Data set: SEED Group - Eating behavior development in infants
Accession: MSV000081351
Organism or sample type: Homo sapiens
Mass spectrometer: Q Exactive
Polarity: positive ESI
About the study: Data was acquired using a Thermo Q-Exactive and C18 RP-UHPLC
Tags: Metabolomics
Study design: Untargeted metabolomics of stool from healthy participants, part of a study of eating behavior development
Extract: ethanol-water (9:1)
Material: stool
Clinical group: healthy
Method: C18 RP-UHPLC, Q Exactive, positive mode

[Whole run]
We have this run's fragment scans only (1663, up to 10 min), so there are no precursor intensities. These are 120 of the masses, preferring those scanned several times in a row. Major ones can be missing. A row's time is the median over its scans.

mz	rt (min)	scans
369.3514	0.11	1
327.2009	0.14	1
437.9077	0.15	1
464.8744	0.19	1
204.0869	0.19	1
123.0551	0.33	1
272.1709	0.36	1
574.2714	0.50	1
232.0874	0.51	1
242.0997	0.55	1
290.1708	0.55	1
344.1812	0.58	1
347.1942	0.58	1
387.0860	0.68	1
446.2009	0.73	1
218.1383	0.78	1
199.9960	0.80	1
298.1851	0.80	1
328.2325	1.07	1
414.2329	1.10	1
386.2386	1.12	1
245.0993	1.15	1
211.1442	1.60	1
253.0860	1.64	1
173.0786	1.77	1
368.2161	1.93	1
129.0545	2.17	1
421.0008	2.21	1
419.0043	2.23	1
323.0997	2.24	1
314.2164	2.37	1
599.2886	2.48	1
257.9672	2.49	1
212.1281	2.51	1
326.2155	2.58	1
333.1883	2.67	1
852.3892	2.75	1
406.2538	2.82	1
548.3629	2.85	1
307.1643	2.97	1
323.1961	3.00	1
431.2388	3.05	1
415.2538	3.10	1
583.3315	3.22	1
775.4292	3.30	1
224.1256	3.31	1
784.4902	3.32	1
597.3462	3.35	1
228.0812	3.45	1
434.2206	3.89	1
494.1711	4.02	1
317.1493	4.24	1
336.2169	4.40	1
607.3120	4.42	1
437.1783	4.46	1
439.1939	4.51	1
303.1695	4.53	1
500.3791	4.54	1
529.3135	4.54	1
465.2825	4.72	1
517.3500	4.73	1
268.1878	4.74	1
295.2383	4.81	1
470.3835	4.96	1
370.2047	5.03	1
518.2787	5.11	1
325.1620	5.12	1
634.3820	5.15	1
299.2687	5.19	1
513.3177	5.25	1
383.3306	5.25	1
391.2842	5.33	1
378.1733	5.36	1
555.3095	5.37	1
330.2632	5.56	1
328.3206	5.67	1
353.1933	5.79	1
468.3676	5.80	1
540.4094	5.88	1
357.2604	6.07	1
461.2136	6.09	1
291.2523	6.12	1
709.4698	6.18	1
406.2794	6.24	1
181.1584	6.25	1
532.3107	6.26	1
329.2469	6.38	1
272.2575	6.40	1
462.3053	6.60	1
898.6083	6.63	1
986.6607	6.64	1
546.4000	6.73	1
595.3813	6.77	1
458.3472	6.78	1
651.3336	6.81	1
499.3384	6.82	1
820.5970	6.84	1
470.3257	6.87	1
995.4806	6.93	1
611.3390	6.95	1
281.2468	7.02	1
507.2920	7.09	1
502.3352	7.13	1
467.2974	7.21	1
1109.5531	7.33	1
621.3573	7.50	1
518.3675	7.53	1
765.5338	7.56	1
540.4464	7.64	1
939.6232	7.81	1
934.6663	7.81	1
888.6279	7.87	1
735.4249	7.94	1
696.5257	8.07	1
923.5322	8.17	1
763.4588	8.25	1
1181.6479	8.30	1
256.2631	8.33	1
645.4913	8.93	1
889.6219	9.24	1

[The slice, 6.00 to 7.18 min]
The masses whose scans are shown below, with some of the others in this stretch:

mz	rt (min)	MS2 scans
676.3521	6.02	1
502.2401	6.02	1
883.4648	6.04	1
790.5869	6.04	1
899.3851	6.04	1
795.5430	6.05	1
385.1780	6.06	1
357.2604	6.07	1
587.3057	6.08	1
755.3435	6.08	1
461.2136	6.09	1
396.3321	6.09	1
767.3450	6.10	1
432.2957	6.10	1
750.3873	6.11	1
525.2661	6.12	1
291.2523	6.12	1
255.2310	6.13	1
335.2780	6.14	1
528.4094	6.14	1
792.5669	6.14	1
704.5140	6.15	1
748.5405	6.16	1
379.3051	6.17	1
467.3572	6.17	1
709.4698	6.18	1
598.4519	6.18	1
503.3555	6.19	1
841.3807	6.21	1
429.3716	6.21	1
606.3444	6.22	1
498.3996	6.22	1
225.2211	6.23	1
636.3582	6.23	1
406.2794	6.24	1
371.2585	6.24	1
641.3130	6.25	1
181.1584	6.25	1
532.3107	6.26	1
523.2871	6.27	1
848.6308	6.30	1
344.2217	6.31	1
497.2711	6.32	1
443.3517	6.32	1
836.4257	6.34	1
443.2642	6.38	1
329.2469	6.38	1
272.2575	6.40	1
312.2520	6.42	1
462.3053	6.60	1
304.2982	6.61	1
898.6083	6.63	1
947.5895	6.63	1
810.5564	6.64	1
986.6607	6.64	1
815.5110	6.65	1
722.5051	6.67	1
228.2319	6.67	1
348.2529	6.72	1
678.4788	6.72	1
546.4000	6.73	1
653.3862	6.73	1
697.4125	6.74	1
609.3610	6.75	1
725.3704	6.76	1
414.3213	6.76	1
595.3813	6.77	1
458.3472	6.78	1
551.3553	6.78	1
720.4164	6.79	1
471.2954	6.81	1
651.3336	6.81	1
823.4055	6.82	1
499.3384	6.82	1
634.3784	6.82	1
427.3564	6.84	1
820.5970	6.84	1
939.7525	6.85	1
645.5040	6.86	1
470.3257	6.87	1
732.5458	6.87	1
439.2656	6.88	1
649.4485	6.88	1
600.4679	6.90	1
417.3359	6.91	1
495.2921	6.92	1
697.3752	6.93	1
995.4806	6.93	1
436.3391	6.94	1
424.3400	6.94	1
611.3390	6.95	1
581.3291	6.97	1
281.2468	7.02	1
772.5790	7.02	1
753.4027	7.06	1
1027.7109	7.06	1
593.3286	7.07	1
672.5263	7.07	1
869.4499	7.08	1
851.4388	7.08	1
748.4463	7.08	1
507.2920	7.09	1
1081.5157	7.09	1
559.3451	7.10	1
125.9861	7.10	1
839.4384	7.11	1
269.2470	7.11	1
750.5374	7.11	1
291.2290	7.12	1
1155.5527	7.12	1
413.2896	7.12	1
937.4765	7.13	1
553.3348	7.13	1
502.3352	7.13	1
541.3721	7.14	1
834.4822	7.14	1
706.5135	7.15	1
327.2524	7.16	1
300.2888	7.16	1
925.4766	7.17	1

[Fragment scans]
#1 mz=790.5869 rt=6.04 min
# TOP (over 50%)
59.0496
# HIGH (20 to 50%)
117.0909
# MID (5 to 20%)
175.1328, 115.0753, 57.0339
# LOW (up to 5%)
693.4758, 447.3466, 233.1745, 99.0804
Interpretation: [M+NH4]+ of C39H80O14, probably CC(O)COC(C)COC(C)COC(C)COC(C)COC(C)COC(C)COC(C)COC(C)COC(C)COC(C)COC(C)COC(C)CO. (p = 0.77). Class: Organooxygen compounds.
Assigned peaks: 175.1328 = C9H19O3+ | 117.0909 = C6H13O2+ | 115.0753 = C6H11O2+ | 59.0496 = C3H7O+ | 57.0339 = C3H5O+
Structure candidates for C39H80O14 [M+NH4]+, most likely first: CC(O)COC(C)COC(C)COC(C)COC(C)COC(C)COC(C)COC(C)COC(C)COC(C)COC(C)COC(C)COC(C)CO (0.77) | not listed (0.23)

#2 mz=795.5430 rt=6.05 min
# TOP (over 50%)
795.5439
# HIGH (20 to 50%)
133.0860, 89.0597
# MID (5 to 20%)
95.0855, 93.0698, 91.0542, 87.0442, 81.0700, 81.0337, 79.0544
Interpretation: Elutes with scan 1, and the two masses fit one molecule, C39H80O14, as [M+NH4]+ there and [M+Na]+ here. [M+Na]+ of C39H80O14, probably CC(O)COC(C)COC(C)COC(C)COC(C)COC(C)COC(C)COC(C)COC(C)COC(C)COC(C)COC(C)COC(C)CO. (p = 0.72). Class: Organooxygen compounds. Another ion of the same compound would help confirm this.
Assigned peaks: 795.5439 = C39H80NaO14+ (precursor) | 95.0855 = C7H11+ | 93.0698 = C7H9+ | 91.0542 = C7H7+ | 89.0597 = C4H9O2+ (piece *COC(C)CO) | 87.0442 = C4H7O2+ | 81.0700 = C6H9+ | 81.0337 = C5H5O+ | 79.0544 = C6H7+

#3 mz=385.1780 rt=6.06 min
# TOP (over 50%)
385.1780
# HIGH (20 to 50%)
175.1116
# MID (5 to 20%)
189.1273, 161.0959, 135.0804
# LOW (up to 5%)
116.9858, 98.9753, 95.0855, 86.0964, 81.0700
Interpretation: By mass alone: 135.0804 C9H11O+, 95.0855 C7H11+, 86.0964 C5H12N+, 81.0700 C6H9+. Commonly read as 86.0964 (leucine or isoleucine immonium), though other structures fit. Tentative formulas, best first: C18H29N2O5S+, score 0.08.

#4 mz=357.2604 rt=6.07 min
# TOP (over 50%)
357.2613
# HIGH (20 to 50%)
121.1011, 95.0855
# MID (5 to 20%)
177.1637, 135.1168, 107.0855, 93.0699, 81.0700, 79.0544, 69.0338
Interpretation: [M+Na]+ of C18H38O5; a weak lead is 2-[2-[2-(2-decoxyethoxy)ethoxy]ethoxy]ethanol, CCCCCCCCCCOCCOCCOCCOCCO or something close to it. Another ion of the same compound would help confirm this. (p = 0.51).
Assigned peaks: 357.2613 = C18H38NaO5+ (precursor) | 177.1637 = C13H21+ | 135.1168 = C10H15+ | 107.0855 = C8H11+ | 95.0855 = C7H11+ | 93.0699 = C7H9+ | 81.0700 = C6H9+ | 79.0544 = C6H7+ | 69.0338 = C4H5O+

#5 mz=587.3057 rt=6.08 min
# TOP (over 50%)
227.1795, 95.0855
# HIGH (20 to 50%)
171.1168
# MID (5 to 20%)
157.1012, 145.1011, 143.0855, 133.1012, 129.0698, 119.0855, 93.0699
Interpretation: Best ion formula, uncertain: C29H47O12+. (p = 0.59).
Assigned peaks: 227.1795 = C17H23+ | 171.1168 = C13H15+ | 157.1012 = C12H13+ | 145.1011 = C11H13+ | 143.0855 = C11H11+ | 129.0698 = C10H9+ | 119.0855 = C9H11+ | 95.0855 = C7H11+ | 93.0699 = C7H9+

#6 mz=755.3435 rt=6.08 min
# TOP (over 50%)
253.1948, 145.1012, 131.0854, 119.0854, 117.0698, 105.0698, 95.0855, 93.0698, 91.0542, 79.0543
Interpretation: By mass alone: 145.1012 C11H13+, 131.0854 C10H11+, 119.0854 C9H11+, 117.0698 C9H9+, 105.0698 C8H9+, 95.0855 C7H11+, 93.0698 C7H9+, 91.0542 C7H7+, 79.0543 C6H7+. Commonly read as 91.0542 (benzyl or tropylium), though other structures fit. Tentative formulas, best first: C32H55N2O18+, score 0.48; C44H51O11+, score 0.15.

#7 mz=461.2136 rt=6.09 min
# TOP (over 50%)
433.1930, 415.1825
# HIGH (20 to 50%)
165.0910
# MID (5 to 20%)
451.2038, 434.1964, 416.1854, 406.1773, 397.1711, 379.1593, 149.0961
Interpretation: By mass alone: 149.0961 C10H13O+.

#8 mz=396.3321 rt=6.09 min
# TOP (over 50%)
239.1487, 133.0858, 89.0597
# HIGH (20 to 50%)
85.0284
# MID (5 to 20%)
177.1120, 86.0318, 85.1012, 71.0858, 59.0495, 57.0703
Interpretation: [M+NH4]+ of C20H42O6; a weak lead is 2-[2-[2-[2-(2-decoxyethoxy)ethoxy]ethoxy]ethoxy]ethanol, CCCCCCCCCCOCCOCCOCCOCCOCCO or something close to it. (p = 0.53).
Assigned peaks: 239.1487 = C10H23O6+ | 177.1120 = C8H17O4+ | 89.0597 = C4H9O2+ | 85.1012 = C6H13+ | 85.0284 = C4H5O2+ | 71.0858 = C5H11+ | 59.0495 = C3H7O+ | 57.0703 = C4H9+

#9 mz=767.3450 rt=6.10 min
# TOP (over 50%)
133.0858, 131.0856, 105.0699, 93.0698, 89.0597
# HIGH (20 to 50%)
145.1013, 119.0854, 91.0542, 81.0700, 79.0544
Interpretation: Best ion formula, uncertain: C36H56NaO16+. Another ion of the same compound would help confirm this. (p = 0.73).
Assigned peaks: 145.1013 = C11H13+ | 131.0856 = C10H11+ | 119.0854 = C9H11+ | 105.0699 = C8H9+ | 93.0698 = C7H9+ | 91.0542 = C7H7+ | 89.0597 = C4H9O2+ | 81.0700 = C6H9+ | 79.0544 = C6H7+

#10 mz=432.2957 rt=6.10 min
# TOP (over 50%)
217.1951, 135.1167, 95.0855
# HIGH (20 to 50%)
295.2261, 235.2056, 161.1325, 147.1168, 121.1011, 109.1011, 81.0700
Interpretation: Likely formula C22H38O7 ([M+NH4]+, ion C22H42NO7+). (p = 0.81).
Assigned peaks: 295.2261 = C18H31O3+ | 235.2056 = C16H27O+ | 217.1951 = C16H25+ | 161.1325 = C12H17+ | 147.1168 = C11H15+ | 135.1167 = C10H15+ | 109.1011 = C8H13+ | 95.0855 = C7H11+ | 81.0700 = C6H9+

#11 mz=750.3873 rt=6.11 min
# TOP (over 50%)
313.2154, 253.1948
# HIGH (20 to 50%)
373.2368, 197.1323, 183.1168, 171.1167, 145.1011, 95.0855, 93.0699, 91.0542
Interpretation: By mass alone: 171.1167 C13H15+, 145.1011 C11H13+, 95.0855 C7H11+, 93.0699 C7H9+, 91.0542 C7H7+. Commonly read as 91.0542 (benzyl or tropylium), though other structures fit. Tentative formulas, best first: C35H60NO16+, score 0.29.

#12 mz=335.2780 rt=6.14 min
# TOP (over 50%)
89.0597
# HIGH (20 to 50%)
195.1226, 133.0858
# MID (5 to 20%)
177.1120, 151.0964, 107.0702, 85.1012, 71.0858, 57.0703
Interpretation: Comes out with scan 4, and together they fit one molecule, C18H38O5, as [M+Na]+ there and [M+H]+ here. [M+H]+ of C18H38O5; a weak lead is 2-[2-[2-(2-decoxyethoxy)ethoxy]ethoxy]ethanol, CCCCCCCCCCOCCOCCOCCOCCO or something close to it. (p = 0.70).
Assigned peaks: 195.1226 = C8H19O5+ | 151.0964 = C6H15O4+ | 107.0702 = C4H11O3+ | 85.1012 = C6H13+ | 71.0858 = C5H11+ | 57.0703 = C4H9+

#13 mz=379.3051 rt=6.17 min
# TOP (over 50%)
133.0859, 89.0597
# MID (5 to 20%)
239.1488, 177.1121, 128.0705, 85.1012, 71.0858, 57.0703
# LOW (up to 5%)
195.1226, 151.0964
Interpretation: Appears at about the same time as scan 8, and together they fit one molecule, C20H42O6, as [M+NH4]+ there and [M+H]+ here. [M+H]+ of C20H42O6; a weak lead is 2-[2-[2-[2-(2-decoxyethoxy)ethoxy]ethoxy]ethoxy]ethanol, CCCCCCCCCCOCCOCCOCCOCCOCCO or something close to it. (p = 0.62).
Assigned peaks: 239.1488 = C10H23O6+ | 177.1121 = C8H17O4+ | 89.0597 = C4H9O2+ | 85.1012 = C6H13+ | 71.0858 = C5H11+ | 57.0703 = C4H9+

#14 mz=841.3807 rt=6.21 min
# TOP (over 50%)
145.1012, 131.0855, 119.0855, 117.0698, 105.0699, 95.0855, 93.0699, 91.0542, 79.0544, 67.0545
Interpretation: By mass alone: 145.1012 C11H13+, 131.0855 C10H11+, 119.0855 C9H11+, 117.0698 C9H9+, 105.0699 C8H9+, 95.0855 C7H11+, 93.0699 C7H9+, 91.0542 C7H7+, 79.0544 C6H7+, 67.0545 C5H7+. Commonly read as 91.0542 (benzyl or tropylium), though other structures fit.

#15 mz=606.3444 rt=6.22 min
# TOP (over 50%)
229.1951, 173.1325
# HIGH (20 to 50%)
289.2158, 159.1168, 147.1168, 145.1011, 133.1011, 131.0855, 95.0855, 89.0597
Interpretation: By mass alone: 173.1325 C13H17+, 159.1168 C12H15+, 147.1168 C11H15+, 145.1011 C11H13+, 131.0855 C10H11+, 95.0855 C7H11+, 89.0597 C4H9O2+. Commonly read as 89.0597 (polyethylene glycol unit), though other structures fit.

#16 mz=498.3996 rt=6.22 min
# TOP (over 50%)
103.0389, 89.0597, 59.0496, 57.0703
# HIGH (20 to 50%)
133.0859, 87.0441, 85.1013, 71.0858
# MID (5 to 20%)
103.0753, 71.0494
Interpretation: Likely formula C25H52O8 ([M+NH4]+, ion C25H56NO8+). (p = 0.89). Class: Organooxygen compounds. A better scan would help confirm this.
Assigned peaks: 103.0753 = C5H11O2+ | 103.0389 = C4H7O3+ | 89.0597 = C4H9O2+ | 87.0441 = C4H7O2+ | 85.1013 = C6H13+ | 71.0858 = C5H11+ | 71.0494 = C4H7O+ | 59.0496 = C3H7O+ | 57.0703 = C4H9+
Structure candidates for C25H52O8 [M+NH4]+, most likely first: CCCCOCC(C)OCC(C)OCC(C)OCC(C)OCC(C)OCC(C)OCC(C)O (0.29) | CCCCOC(C)COC(C)COC(C)COC(C)COC(C)COC(C)COC(C)CO (0.06) | CCC(C)OCC(C)OCC(C)OCC(C)OCC(C)OCC(C)OCC(C)OCC(C)O (0.04) | CC(C)COC(C)COC(C)COC(C)COC(C)COC(C)COC(C)COC(C)CO (0.03) | not listed (0.58)

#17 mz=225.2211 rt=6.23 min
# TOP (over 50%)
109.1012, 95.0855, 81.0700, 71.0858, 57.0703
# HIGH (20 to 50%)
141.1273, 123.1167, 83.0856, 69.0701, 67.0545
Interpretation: Ion formula C15H29O+; adduct and structure open. (p = 1.00).
Assigned peaks: 141.1273 = C9H17O+ | 123.1167 = C9H15+ | 109.1012 = C8H13+ | 95.0855 = C7H11+ | 83.0856 = C6H11+ | 81.0700 = C6H9+ | 71.0858 = C5H11+ | 69.0701 = C5H9+ | 67.0545 = C5H7+ | 57.0703 = C4H9+

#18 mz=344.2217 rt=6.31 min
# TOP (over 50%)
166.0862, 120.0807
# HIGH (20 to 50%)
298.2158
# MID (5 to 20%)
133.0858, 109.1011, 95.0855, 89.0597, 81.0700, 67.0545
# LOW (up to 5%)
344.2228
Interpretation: Likely formula C21H29NO3 ([M+H]+, ion C21H30NO3+). (p = 0.94).
Assigned peaks: 344.2228 = C21H30NO3+ (precursor) | 298.2158 = C20H28NO+ | 166.0862 = C9H12NO2+ | 120.0807 = C8H10N+ | 109.1011 = C8H13+ | 95.0855 = C7H11+ | 81.0700 = C6H9+ | 67.0545 = C5H7+

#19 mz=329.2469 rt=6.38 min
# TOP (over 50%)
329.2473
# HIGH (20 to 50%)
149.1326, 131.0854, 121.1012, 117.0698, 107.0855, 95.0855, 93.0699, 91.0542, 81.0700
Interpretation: Lipid FA 22:6 (C22H32O2, [M+H]+), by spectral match.
Assigned peaks: 329.2473 = C22H33O2+ (precursor) | 149.1326 = C11H17+ | 131.0854 = C10H11+ | 117.0698 = C9H9+ | 107.0855 = C8H11+ | 95.0855 = C7H11+ | 93.0699 = C7H9+ | 91.0542 = C7H7+ | 81.0700 = C6H9+

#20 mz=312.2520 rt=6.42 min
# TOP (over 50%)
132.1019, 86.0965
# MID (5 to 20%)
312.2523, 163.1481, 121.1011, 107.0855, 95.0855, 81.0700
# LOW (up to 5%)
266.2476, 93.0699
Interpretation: Probably FA 12:1 amide of leucine, C18H33NO3, as [M+H]+. (p = 0.75).
Assigned peaks: 312.2523 = C18H34NO3+ (precursor) | 163.1481 = C12H19+ | 132.1019 = C6H14NO2+ | 107.0855 = C8H11+ | 95.0855 = C7H11+ | 93.0699 = C7H9+ | 86.0965 = C5H12N+ | 81.0700 = C6H9+

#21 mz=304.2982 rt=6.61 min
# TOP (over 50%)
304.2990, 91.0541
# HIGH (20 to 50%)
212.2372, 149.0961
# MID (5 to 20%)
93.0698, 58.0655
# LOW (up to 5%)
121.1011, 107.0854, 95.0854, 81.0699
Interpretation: Likely Benzododecinium, CCCCCCCCCCCC[N+](C)(C)Cc1ccccc1 or a close isomer (C21H38N, [M]+). (p = 0.88). Class: Benzene and substituted derivatives.
Assigned peaks: 304.2990 = C21H38N+ (precursor) | 212.2372 = C14H30N+ | 107.0854 = C8H11+ | 95.0854 = C7H11+ | 93.0698 = C7H9+ | 91.0541 = C7H7+ | 81.0699 = C6H9+ | 58.0655 = C3H8N+

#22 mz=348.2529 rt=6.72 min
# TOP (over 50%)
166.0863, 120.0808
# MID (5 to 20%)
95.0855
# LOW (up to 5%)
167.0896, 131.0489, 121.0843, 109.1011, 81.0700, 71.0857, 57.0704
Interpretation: Level 2: N-Dodecanoylphenylalanine | C21H33NO3 | [M+H]+ | CCCCCCCCCCCC(=O)NC(Cc1ccccc1)C(=O)O Chain isomers are possible.
Assigned peaks: 166.0863 = C9H12NO2+ | 131.0489 = C9H7O+ | 120.0808 = C8H10N+ | 109.1011 = C8H13+ | 95.0855 = C7H11+ | 81.0700 = C6H9+ | 71.0857 = C5H11+ | 57.0704 = C4H9+

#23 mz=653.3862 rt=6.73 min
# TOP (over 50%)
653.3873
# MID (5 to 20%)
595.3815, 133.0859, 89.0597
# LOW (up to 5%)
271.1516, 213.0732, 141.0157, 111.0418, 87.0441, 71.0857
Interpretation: Likely formula C33H58O11 ([M+Na]+, ion C33H58NaO11+). (p = 0.99).
Assigned peaks: 653.3873 = C33H58NaO11+ (precursor) | 271.1516 = C12H24NaO5+ | 213.0732 = C8H14NaO5+ | 141.0157 = C4H6NaO4+ | 111.0418 = C4H8NaO2+ | 89.0597 = C4H9O2+ | 87.0441 = C4H7O2+ | 71.0857 = C5H11+

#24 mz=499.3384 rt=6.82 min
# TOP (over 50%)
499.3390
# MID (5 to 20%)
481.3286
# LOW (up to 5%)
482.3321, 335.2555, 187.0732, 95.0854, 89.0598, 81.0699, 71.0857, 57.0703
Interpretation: Likely formula C29H48O5 ([M+Na]+, ion C29H48NaO5+). (p = 0.98).
Assigned peaks: 499.3390 = C29H48NaO5+ (precursor) | 481.3286 = C29H46NaO4+ | 335.2555 = C19H36NaO3+ | 187.0732 = C10H12NaO2+ | 95.0854 = C7H11+ | 81.0699 = C6H9+ | 71.0857 = C5H11+ | 57.0703 = C4H9+
Structure candidates for C29H48O5 [M+Na]+, most likely first: CC1=C(C)C(=O)C(CCC(C)(O)CCCC(C)CCCC(C)CCCC(C)C(=O)O)=C(C)C1=O (0.21) | Cc1c(C)c2c(c(C)c1O)CCC(C)(CCCC(C)CCCC(C)(O)CCCC(C)C(=O)O)O2 (in silico) (0.09) | not listed (0.70)

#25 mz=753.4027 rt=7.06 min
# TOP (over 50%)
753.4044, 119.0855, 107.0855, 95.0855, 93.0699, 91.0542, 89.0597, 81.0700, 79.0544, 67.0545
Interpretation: By mass alone: 119.0855 C9H11+, 107.0855 C8H11+, 95.0855 C7H11+, 93.0699 C7H9+, 91.0542 C7H7+, 89.0597 C4H9O2+, 81.0700 C6H9+, 79.0544 C6H7+, 67.0545 C5H7+. Commonly read as 91.0542 (benzyl or tropylium), 89.0597 (polyethylene glycol unit), though other structures fit. Tentative formulas, best first: C37H62NaO14+, score 0.23.

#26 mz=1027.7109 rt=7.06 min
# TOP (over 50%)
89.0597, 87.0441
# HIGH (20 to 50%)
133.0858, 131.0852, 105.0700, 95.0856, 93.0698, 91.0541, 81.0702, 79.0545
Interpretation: [M+Na]+ of C51H104O18; best candidate, uncertain: CC(O)COC(C)COC(C)COC(C)COC(C)COC(C)COC(C)COC(C)COC(C)COC(C)COC(C)COC(C)COC(C)COC(C)COC(C)COC(C)COC(C)CO. Another ion of the same compound would help confirm this. (p = 0.54).
Assigned peaks: 131.0852 = C10H11+ | 105.0700 = C8H9+ | 95.0856 = C7H11+ | 93.0698 = C7H9+ | 91.0541 = C7H7+ | 89.0597 = C4H9O2+ | 87.0441 = C4H7O2+ | 81.0702 = C6H9+ | 79.0545 = C6H7+

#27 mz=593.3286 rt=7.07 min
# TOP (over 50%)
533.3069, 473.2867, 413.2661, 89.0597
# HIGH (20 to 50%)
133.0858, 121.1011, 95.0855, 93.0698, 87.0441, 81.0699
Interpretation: Mass differences fit C2H4O2 to 533.3069, C6H12O6 to 413.2661. By mass alone: 95.0855 C7H11+, 93.0698 C7H9+, 89.0597 C4H9O2+, 87.0441 C4H7O2+, 81.0699 C6H9+. Commonly read as 89.0597 (polyethylene glycol unit), though other structures fit.

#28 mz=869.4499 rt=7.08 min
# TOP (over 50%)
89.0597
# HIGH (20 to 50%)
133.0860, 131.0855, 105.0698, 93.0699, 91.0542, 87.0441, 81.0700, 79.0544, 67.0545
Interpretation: By mass alone: 131.0855 C10H11+, 105.0698 C8H9+, 93.0699 C7H9+, 91.0542 C7H7+, 89.0597 C4H9O2+, 87.0441 C4H7O2+, 81.0700 C6H9+, 79.0544 C6H7+, 67.0545 C5H7+. Commonly read as 91.0542 (benzyl or tropylium), 89.0597 (polyethylene glycol unit), though other structures fit.

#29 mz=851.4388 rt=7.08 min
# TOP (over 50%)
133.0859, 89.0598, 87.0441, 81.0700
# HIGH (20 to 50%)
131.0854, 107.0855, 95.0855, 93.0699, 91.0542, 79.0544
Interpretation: By mass alone: 131.0854 C10H11+, 107.0855 C8H11+, 95.0855 C7H11+, 93.0699 C7H9+, 91.0542 C7H7+, 89.0598 C4H9O2+, 87.0441 C4H7O2+, 81.0700 C6H9+, 79.0544 C6H7+. Commonly read as 91.0542 (benzyl or tropylium), 89.0598 (polyethylene glycol unit), though other structures fit. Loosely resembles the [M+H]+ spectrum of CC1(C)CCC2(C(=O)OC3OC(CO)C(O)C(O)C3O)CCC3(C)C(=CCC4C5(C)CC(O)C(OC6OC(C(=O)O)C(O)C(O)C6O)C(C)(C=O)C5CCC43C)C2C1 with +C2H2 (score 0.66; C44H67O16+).

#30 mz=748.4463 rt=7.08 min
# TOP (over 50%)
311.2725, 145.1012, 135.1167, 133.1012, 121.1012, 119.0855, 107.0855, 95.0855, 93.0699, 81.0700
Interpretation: Tentative formulas, best first: C37H66NO14+, score 0.55. If right, neutral C37H62O14, [M+NH4]+. If C37H66NO14+: fragment formulas: 311.2725 C23H35+, 145.1012 C11H13+, 135.1167 C10H15+, 119.0855 C9H11+, 107.0855 C8H11+, 95.0855 C7H11+, 93.0699 C7H9+, 81.0700 C6H9+.

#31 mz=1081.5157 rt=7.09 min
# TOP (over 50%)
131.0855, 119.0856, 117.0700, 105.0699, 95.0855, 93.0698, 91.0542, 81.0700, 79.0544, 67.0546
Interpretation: By mass alone: 131.0855 C10H11+, 119.0856 C9H11+, 117.0700 C9H9+, 105.0699 C8H9+, 95.0855 C7H11+, 93.0698 C7H9+, 91.0542 C7H7+, 81.0700 C6H9+, 79.0544 C6H7+, 67.0546 C5H7+. Commonly read as 91.0542 (benzyl or tropylium), though other structures fit.

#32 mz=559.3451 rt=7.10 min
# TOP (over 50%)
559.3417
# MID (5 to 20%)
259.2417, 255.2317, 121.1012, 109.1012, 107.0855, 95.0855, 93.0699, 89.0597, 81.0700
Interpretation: By mass alone: 109.1012 C8H13+, 107.0855 C8H11+, 95.0855 C7H11+, 93.0699 C7H9+, 89.0597 C4H9O2+, 81.0700 C6H9+. Commonly read as 89.0597 (polyethylene glycol unit), though other structures fit. Tentative formulas, best first: C29H51O10+, score 0.24.

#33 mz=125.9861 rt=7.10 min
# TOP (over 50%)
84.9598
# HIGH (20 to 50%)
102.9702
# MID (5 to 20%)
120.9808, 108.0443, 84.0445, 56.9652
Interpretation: Probably not a sample metabolite as such: calcium adduct ion, CaC3H4NO2+. (p = 0.65)

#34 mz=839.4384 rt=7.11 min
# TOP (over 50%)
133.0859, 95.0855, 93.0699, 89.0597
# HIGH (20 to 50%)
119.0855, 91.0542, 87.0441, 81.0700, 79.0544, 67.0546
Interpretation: By mass alone: 119.0855 C9H11+, 95.0855 C7H11+, 93.0699 C7H9+, 91.0542 C7H7+, 89.0597 C4H9O2+, 87.0441 C4H7O2+, 81.0700 C6H9+, 79.0544 C6H7+, 67.0546 C5H7+. Commonly read as 91.0542 (benzyl or tropylium), 89.0597 (polyethylene glycol unit), though other structures fit.

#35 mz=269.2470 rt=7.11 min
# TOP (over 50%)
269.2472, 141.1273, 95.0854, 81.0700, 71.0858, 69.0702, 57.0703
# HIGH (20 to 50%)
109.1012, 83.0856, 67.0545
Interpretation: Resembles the [M+H]+ spectrum of FA 16:1 (m/z 255.2319); the precursor differs by +CH2. That gives C17H32O2 ([M+H]+). Probably one more CH2 (methylated form or homolog); the site is not known. Treat the relationship as a lead only.
Assigned peaks: 269.2472 = C17H33O2+ (precursor) | 141.1273 = C9H17O+ | 109.1012 = C8H13+ | 95.0854 = C7H11+ | 83.0856 = C6H11+ | 81.0700 = C6H9+ | 71.0858 = C5H11+ | 69.0702 = C5H9+ | 67.0545 = C5H7+ | 57.0703 = C4H9+

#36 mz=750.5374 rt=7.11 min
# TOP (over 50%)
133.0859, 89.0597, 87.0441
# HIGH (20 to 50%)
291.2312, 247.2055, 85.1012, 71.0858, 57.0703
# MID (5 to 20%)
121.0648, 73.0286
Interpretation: By mass alone: 121.0648 C8H9O+, 89.0597 C4H9O2+, 87.0441 C4H7O2+, 85.1012 C6H13+, 73.0286 C3H5O2+, 71.0858 C5H11+, 57.0703 C4H9+. Commonly read as 89.0597 (polyethylene glycol unit), though other structures fit. Tentative formulas, best first: C39H76NO12+, score 0.26.

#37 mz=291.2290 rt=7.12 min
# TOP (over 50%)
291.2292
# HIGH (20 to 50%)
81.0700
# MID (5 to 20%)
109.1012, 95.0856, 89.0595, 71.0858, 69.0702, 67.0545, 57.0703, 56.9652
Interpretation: Comes out with scan 35, and the two masses fit one molecule, C17H32O2, as [M+H]+ there and [M+Na]+ here. The ion is then C17H32NaO2+.
Assigned peaks: 291.2292 = C17H32NaO2+ (precursor) | 109.1012 = C8H13+ | 95.0856 = C7H11+ | 81.0700 = C6H9+ | 71.0858 = C5H11+ | 69.0702 = C5H9+ | 67.0545 = C5H7+ | 57.0703 = C4H9+

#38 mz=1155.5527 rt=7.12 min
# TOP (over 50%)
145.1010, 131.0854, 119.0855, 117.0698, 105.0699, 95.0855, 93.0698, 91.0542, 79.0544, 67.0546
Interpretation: By mass alone: 145.1010 C11H13+, 131.0854 C10H11+, 119.0855 C9H11+, 117.0698 C9H9+, 105.0699 C8H9+, 95.0855 C7H11+, 93.0698 C7H9+, 91.0542 C7H7+, 79.0544 C6H7+, 67.0546 C5H7+. Commonly read as 91.0542 (benzyl or tropylium), though other structures fit.

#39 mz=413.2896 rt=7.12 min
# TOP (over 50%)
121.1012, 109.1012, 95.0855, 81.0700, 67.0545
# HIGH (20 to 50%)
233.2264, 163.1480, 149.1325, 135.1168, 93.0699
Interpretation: Best ion formula, uncertain: C23H41O6+. (p = 0.64).
Assigned peaks: 233.2264 = C17H29+ | 163.1480 = C12H19+ | 149.1325 = C11H17+ | 135.1168 = C10H15+ | 109.1012 = C8H13+ | 95.0855 = C7H11+ | 93.0699 = C7H9+ | 81.0700 = C6H9+ | 67.0545 = C5H7+
Structure candidates for C23H40O6 [M+H]+, most likely first: 2,4-diacetyloxyheptadec-16-enyl acetate, C=CCCCCCCCCCCCC(CC(COC(C)=O)OC(C)=O)OC(C)=O (0.22) | not listed (0.78)

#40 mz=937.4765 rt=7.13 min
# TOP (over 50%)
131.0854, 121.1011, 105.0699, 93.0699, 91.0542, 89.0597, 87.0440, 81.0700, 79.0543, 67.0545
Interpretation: By mass alone: 131.0854 C10H11+, 105.0699 C8H9+, 93.0699 C7H9+, 91.0542 C7H7+, 89.0597 C4H9O2+, 87.0440 C4H7O2+, 81.0700 C6H9+, 79.0543 C6H7+, 67.0545 C5H7+. Commonly read as 91.0542 (benzyl or tropylium), 89.0597 (polyethylene glycol unit), though other structures fit.

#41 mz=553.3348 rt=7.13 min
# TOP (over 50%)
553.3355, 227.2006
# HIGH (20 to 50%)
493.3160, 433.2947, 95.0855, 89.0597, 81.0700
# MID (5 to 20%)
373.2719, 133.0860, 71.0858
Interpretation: Likely formula C28H50O9 ([M+Na]+, ion C28H50NaO9+). (p = 0.77).
Assigned peaks: 553.3355 = C28H50NaO9+ (precursor) | 493.3160 = C28H45O7+ | 433.2947 = C26H41O5+ | 373.2719 = C22H38NaO3+ | 227.2006 = C14H27O2+ | 95.0855 = C7H11+ | 89.0597 = C4H9O2+ | 81.0700 = C6H9+ | 71.0858 = C5H11+

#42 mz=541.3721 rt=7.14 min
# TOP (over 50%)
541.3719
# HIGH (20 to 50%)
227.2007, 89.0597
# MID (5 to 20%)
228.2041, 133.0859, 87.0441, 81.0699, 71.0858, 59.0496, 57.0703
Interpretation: Best ion formula, uncertain: C28H54NaO8+. This spectrum alone may not be enough to confirm it. (p = 0.57).
Assigned peaks: 541.3719 = C28H54NaO8+ (precursor) | 227.2007 = C14H27O2+ | 87.0441 = C4H7O2+ | 81.0699 = C6H9+ | 71.0858 = C5H11+ | 59.0496 = C3H7O+ | 57.0703 = C4H9+
Structure candidates for C28H54O8 [M+Na]+, most likely first: CCCCCCCCCCCCCCCCCC(=O)OCCOCCOCCOCCOCC(=O)O (0.39) | not listed (0.61)

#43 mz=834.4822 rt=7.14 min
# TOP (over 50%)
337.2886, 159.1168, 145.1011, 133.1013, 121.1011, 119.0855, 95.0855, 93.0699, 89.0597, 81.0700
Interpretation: By mass alone: 159.1168 C12H15+, 145.1011 C11H13+, 119.0855 C9H11+, 95.0855 C7H11+, 93.0699 C7H9+, 89.0597 C4H9O2+, 81.0700 C6H9+. Commonly read as 89.0597 (polyethylene glycol unit), though other structures fit.

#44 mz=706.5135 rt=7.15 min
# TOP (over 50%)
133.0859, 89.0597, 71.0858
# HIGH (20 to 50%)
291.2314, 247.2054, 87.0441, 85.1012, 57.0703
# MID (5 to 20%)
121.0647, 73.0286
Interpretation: [M+NH4]+ of C37H68O11; a weak lead is CCCCCCCCCc1ccc(OCCOCCOCCOCCOCCOCCOCCOCCOCCOCCOCC)cc1 or something close to it. (p = 0.52).
Assigned peaks: 291.2314 = C19H31O2+ | 247.2054 = C17H27O+ | 121.0647 = C8H9O+ | 87.0441 = C4H7O2+ | 85.1012 = C6H13+ | 73.0286 = C3H5O2+ | 71.0858 = C5H11+ | 57.0703 = C4H9+
Structure candidates for C37H68O11 [M+NH4]+, most likely first: CCCCCCCCCc1ccc(OCCOCCOCCOCCOCCOCCOCCOCCOCCOCCOCC)cc1 (0.23) | CCCCCCCCCCCc1ccc(OCCOCCOCCOCCOCCOCCOCCOCCOCCOCCO)cc1 (in silico) (0.04) | not listed (0.73)

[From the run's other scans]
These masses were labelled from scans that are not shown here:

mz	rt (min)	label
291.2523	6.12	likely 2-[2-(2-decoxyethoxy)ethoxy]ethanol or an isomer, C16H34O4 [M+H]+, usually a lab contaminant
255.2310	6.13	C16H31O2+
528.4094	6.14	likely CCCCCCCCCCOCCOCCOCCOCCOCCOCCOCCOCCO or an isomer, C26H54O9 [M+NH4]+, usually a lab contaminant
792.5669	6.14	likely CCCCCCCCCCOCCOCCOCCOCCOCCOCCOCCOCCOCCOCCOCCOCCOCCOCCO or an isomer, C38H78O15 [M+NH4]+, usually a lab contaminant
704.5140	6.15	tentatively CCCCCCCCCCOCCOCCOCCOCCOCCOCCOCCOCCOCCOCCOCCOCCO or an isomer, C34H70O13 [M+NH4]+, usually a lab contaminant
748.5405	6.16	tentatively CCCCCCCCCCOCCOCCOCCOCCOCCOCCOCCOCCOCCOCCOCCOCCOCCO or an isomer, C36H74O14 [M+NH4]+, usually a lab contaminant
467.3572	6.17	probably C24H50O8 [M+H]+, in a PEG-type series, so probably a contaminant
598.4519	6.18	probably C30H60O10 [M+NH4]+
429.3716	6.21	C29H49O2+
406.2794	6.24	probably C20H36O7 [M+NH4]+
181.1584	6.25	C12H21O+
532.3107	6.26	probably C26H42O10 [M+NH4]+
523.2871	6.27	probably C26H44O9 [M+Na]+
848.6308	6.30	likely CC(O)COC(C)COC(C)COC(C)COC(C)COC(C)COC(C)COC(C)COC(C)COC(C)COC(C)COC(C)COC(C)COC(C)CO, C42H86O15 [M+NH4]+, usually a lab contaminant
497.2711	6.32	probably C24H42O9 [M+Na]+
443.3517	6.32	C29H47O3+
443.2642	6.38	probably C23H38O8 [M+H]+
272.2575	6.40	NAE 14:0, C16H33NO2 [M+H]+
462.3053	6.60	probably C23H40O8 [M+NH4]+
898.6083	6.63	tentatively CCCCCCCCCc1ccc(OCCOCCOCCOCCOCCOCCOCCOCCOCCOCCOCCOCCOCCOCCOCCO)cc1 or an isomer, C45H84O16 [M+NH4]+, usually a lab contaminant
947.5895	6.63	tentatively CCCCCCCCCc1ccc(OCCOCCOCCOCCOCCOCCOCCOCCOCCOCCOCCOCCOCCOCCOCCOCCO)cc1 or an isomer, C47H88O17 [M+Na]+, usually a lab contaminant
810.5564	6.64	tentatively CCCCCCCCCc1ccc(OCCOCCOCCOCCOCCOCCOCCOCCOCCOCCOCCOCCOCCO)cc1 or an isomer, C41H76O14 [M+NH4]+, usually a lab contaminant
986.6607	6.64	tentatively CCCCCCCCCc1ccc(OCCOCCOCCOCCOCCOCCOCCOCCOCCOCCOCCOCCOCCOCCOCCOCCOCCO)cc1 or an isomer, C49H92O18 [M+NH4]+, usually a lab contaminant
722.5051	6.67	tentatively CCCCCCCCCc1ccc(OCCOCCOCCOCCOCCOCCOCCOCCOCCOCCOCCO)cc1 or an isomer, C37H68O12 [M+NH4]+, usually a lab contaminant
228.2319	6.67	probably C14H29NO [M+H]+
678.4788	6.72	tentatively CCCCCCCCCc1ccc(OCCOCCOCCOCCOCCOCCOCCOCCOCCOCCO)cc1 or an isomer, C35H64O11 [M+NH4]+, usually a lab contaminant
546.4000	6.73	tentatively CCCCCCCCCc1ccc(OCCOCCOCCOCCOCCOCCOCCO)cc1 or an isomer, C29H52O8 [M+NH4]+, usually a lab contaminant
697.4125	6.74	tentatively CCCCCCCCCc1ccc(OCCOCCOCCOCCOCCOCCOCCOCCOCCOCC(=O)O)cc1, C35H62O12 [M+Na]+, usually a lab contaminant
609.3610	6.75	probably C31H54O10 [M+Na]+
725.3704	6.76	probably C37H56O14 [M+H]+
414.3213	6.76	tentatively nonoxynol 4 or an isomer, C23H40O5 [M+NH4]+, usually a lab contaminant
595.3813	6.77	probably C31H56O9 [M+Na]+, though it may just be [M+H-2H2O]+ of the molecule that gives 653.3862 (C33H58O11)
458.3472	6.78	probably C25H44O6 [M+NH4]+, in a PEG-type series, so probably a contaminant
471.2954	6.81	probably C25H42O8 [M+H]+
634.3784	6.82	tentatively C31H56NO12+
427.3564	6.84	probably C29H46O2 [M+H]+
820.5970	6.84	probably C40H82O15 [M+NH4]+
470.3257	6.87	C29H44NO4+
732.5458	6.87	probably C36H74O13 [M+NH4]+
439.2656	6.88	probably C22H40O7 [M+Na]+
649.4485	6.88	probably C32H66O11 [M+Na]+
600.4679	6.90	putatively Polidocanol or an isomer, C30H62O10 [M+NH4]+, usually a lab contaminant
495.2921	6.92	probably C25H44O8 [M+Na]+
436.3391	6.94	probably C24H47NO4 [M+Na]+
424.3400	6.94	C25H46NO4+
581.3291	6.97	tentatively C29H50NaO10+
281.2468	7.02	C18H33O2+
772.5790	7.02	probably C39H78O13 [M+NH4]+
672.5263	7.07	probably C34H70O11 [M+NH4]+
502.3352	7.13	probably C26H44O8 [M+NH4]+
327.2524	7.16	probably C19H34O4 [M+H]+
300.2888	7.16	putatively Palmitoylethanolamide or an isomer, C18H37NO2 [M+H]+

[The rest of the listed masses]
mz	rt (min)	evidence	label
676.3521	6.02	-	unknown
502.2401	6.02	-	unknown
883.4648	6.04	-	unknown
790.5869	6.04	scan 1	likely CC(O)COC(C)COC(C)COC(C)COC(C)COC(C)COC(C)COC(C)COC(C)COC(C)COC(C)COC(C)COC(C)CO, C39H80O14 [M+NH4]+, usually a lab contaminant
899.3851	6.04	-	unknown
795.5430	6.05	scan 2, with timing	probably [M+Na]+ of the molecule that gives 790.5869 (C39H80O14), usually a lab contaminant
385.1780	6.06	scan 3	unknown
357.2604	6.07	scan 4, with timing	probably [M+Na]+ of the molecule that gives 335.2780 (C18H38O5), usually a lab contaminant
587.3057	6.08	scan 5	tentatively C29H47O12+
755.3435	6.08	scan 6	unknown
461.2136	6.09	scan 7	unknown
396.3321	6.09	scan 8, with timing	probably [M+NH4]+ of the molecule that gives 379.3051 (C20H42O6), usually a lab contaminant
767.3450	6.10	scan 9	tentatively C36H56NaO16+
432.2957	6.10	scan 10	probably C22H38O7 [M+NH4]+
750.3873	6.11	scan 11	unknown
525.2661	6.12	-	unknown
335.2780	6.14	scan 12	tentatively 2-[2-[2-(2-decoxyethoxy)ethoxy]ethoxy]ethanol or an isomer, C18H38O5 [M+H]+, usually a lab contaminant
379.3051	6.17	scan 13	tentatively 2-[2-[2-[2-(2-decoxyethoxy)ethoxy]ethoxy]ethoxy]ethanol or an isomer, C20H42O6 [M+H]+, usually a lab contaminant
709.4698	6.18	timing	probably [M+Na]+ of the molecule that gives 704.5140 (C34H70O13), usually a lab contaminant
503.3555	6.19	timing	probably [M+Na]+ of the molecule that gives 498.3996 (C25H52O8)
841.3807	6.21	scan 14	unknown
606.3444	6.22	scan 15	unknown
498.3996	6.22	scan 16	probably C25H52O8 [M+NH4]+
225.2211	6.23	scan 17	C15H29O+
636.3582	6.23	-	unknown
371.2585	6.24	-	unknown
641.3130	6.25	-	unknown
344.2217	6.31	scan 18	probably C21H29NO3 [M+H]+
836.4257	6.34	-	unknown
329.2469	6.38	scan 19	putatively FA 22:6, C22H32O2 [M+H]+
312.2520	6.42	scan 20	likely FA 12:1 amide of leucine, C18H33NO3 [M+H]+
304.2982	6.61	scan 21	likely Benzododecinium or an isomer, C21H38N [M]+, usually a lab contaminant
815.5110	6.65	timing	probably [M+Na]+ of the molecule that gives 810.5564 (C41H76O14), usually a lab contaminant
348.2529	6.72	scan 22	putatively N-Dodecanoylphenylalanine or an isomer, C21H33NO3 [M+H]+
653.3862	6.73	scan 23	probably C33H58O11 [M+Na]+
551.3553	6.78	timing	probably [M+Na]+ of the molecule that gives 546.4000 (tentatively CCCCCCCCCc1ccc(OCCOCCOCCOCCOCCOCCOCCO)cc1 or an isomer), usually a lab contaminant
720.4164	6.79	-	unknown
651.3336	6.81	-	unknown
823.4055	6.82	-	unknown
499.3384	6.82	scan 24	probably C29H48O5 [M+Na]+
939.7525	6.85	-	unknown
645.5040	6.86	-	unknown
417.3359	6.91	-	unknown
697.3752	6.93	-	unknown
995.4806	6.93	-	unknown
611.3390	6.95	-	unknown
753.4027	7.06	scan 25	unknown
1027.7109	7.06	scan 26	tentatively CC(O)COC(C)COC(C)COC(C)COC(C)COC(C)COC(C)COC(C)COC(C)COC(C)COC(C)COC(C)COC(C)COC(C)COC(C)COC(C)COC(C)CO, C51H104O18 [M+Na]+, usually a lab contaminant
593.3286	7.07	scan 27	unknown
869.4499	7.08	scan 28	unknown
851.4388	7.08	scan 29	unknown
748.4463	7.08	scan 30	unknown
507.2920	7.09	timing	probably [M+Na]+ of the molecule that gives 502.3352 (C26H44O8)
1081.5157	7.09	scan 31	unknown
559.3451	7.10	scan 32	unknown
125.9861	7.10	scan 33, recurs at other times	probably a calcium adduct ion (perhaps background, or a peak's tail)
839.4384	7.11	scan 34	unknown
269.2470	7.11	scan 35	probably C17H32O2 [M+H]+
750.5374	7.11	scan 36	unknown
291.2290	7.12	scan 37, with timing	probably [M+Na]+ of the molecule that gives 269.2470 (C17H32O2)
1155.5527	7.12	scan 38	unknown
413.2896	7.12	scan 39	tentatively C23H41O6+
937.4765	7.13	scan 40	unknown
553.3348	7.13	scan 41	probably C28H50O9 [M+Na]+
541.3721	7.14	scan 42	tentatively C28H54NaO8+
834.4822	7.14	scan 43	unknown
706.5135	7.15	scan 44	tentatively CCCCCCCCCc1ccc(OCCOCCOCCOCCOCCOCCOCCOCCOCCOCCOCC)cc1 or an isomer, C37H68O11 [M+NH4]+, usually a lab contaminant
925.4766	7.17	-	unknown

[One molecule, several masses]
- At 6.04 min, 2 masses probably come from one molecule, likely CC(O)COC(C)COC(C)COC(C)COC(C)COC(C)COC(C)COC(C)COC(C)COC(C)COC(C)COC(C)COC(C)CO (C39H80O14), usually a lab contaminant: 790.5869 [M+NH4]+ and 795.5430 [M+Na]+.
- At 6.14 min, 2 masses probably come from one molecule, tentatively 2-[2-[2-(2-decoxyethoxy)ethoxy]ethoxy]ethanol or an isomer (C18H38O5), usually a lab contaminant: 335.2780 [M+H]+ and 357.2604 [M+Na]+.
- At 6.15 min, 2 masses probably come from one molecule, tentatively CCCCCCCCCCOCCOCCOCCOCCOCCOCCOCCOCCOCCOCCOCCOCCO or an isomer (C34H70O13), usually a lab contaminant: 704.5140 [M+NH4]+ and 709.4698 [M+Na]+.
- At 6.17 min, 2 masses probably come from one molecule, tentatively 2-[2-[2-[2-(2-decoxyethoxy)ethoxy]ethoxy]ethoxy]ethanol or an isomer (C20H42O6), usually a lab contaminant: 379.3051 [M+H]+ and 396.3321 [M+NH4]+.
- At 6.22 min, 2 masses probably come from one molecule, C25H52O8: 498.3996 [M+NH4]+ and 503.3555 [M+Na]+.
- At 6.64 min, 2 masses probably come from one molecule, tentatively CCCCCCCCCc1ccc(OCCOCCOCCOCCOCCOCCOCCOCCOCCOCCOCCOCCOCCO)cc1 or an isomer (C41H76O14), usually a lab contaminant: 810.5564 [M+NH4]+ and 815.5110 [M+Na]+.
- At 6.73 min, 2 masses probably come from one molecule, tentatively CCCCCCCCCc1ccc(OCCOCCOCCOCCOCCOCCOCCO)cc1 or an isomer (C29H52O8), usually a lab contaminant: 546.4000 [M+NH4]+ and 551.3553 [M+Na]+.
- At 7.11 min, 2 masses probably come from one molecule, C17H32O2: 269.2470 [M+H]+ and 291.2290 [M+Na]+.
- At 7.13 min, 2 masses probably come from one molecule, C26H44O8: 502.3352 [M+NH4]+ and 507.2920 [M+Na]+.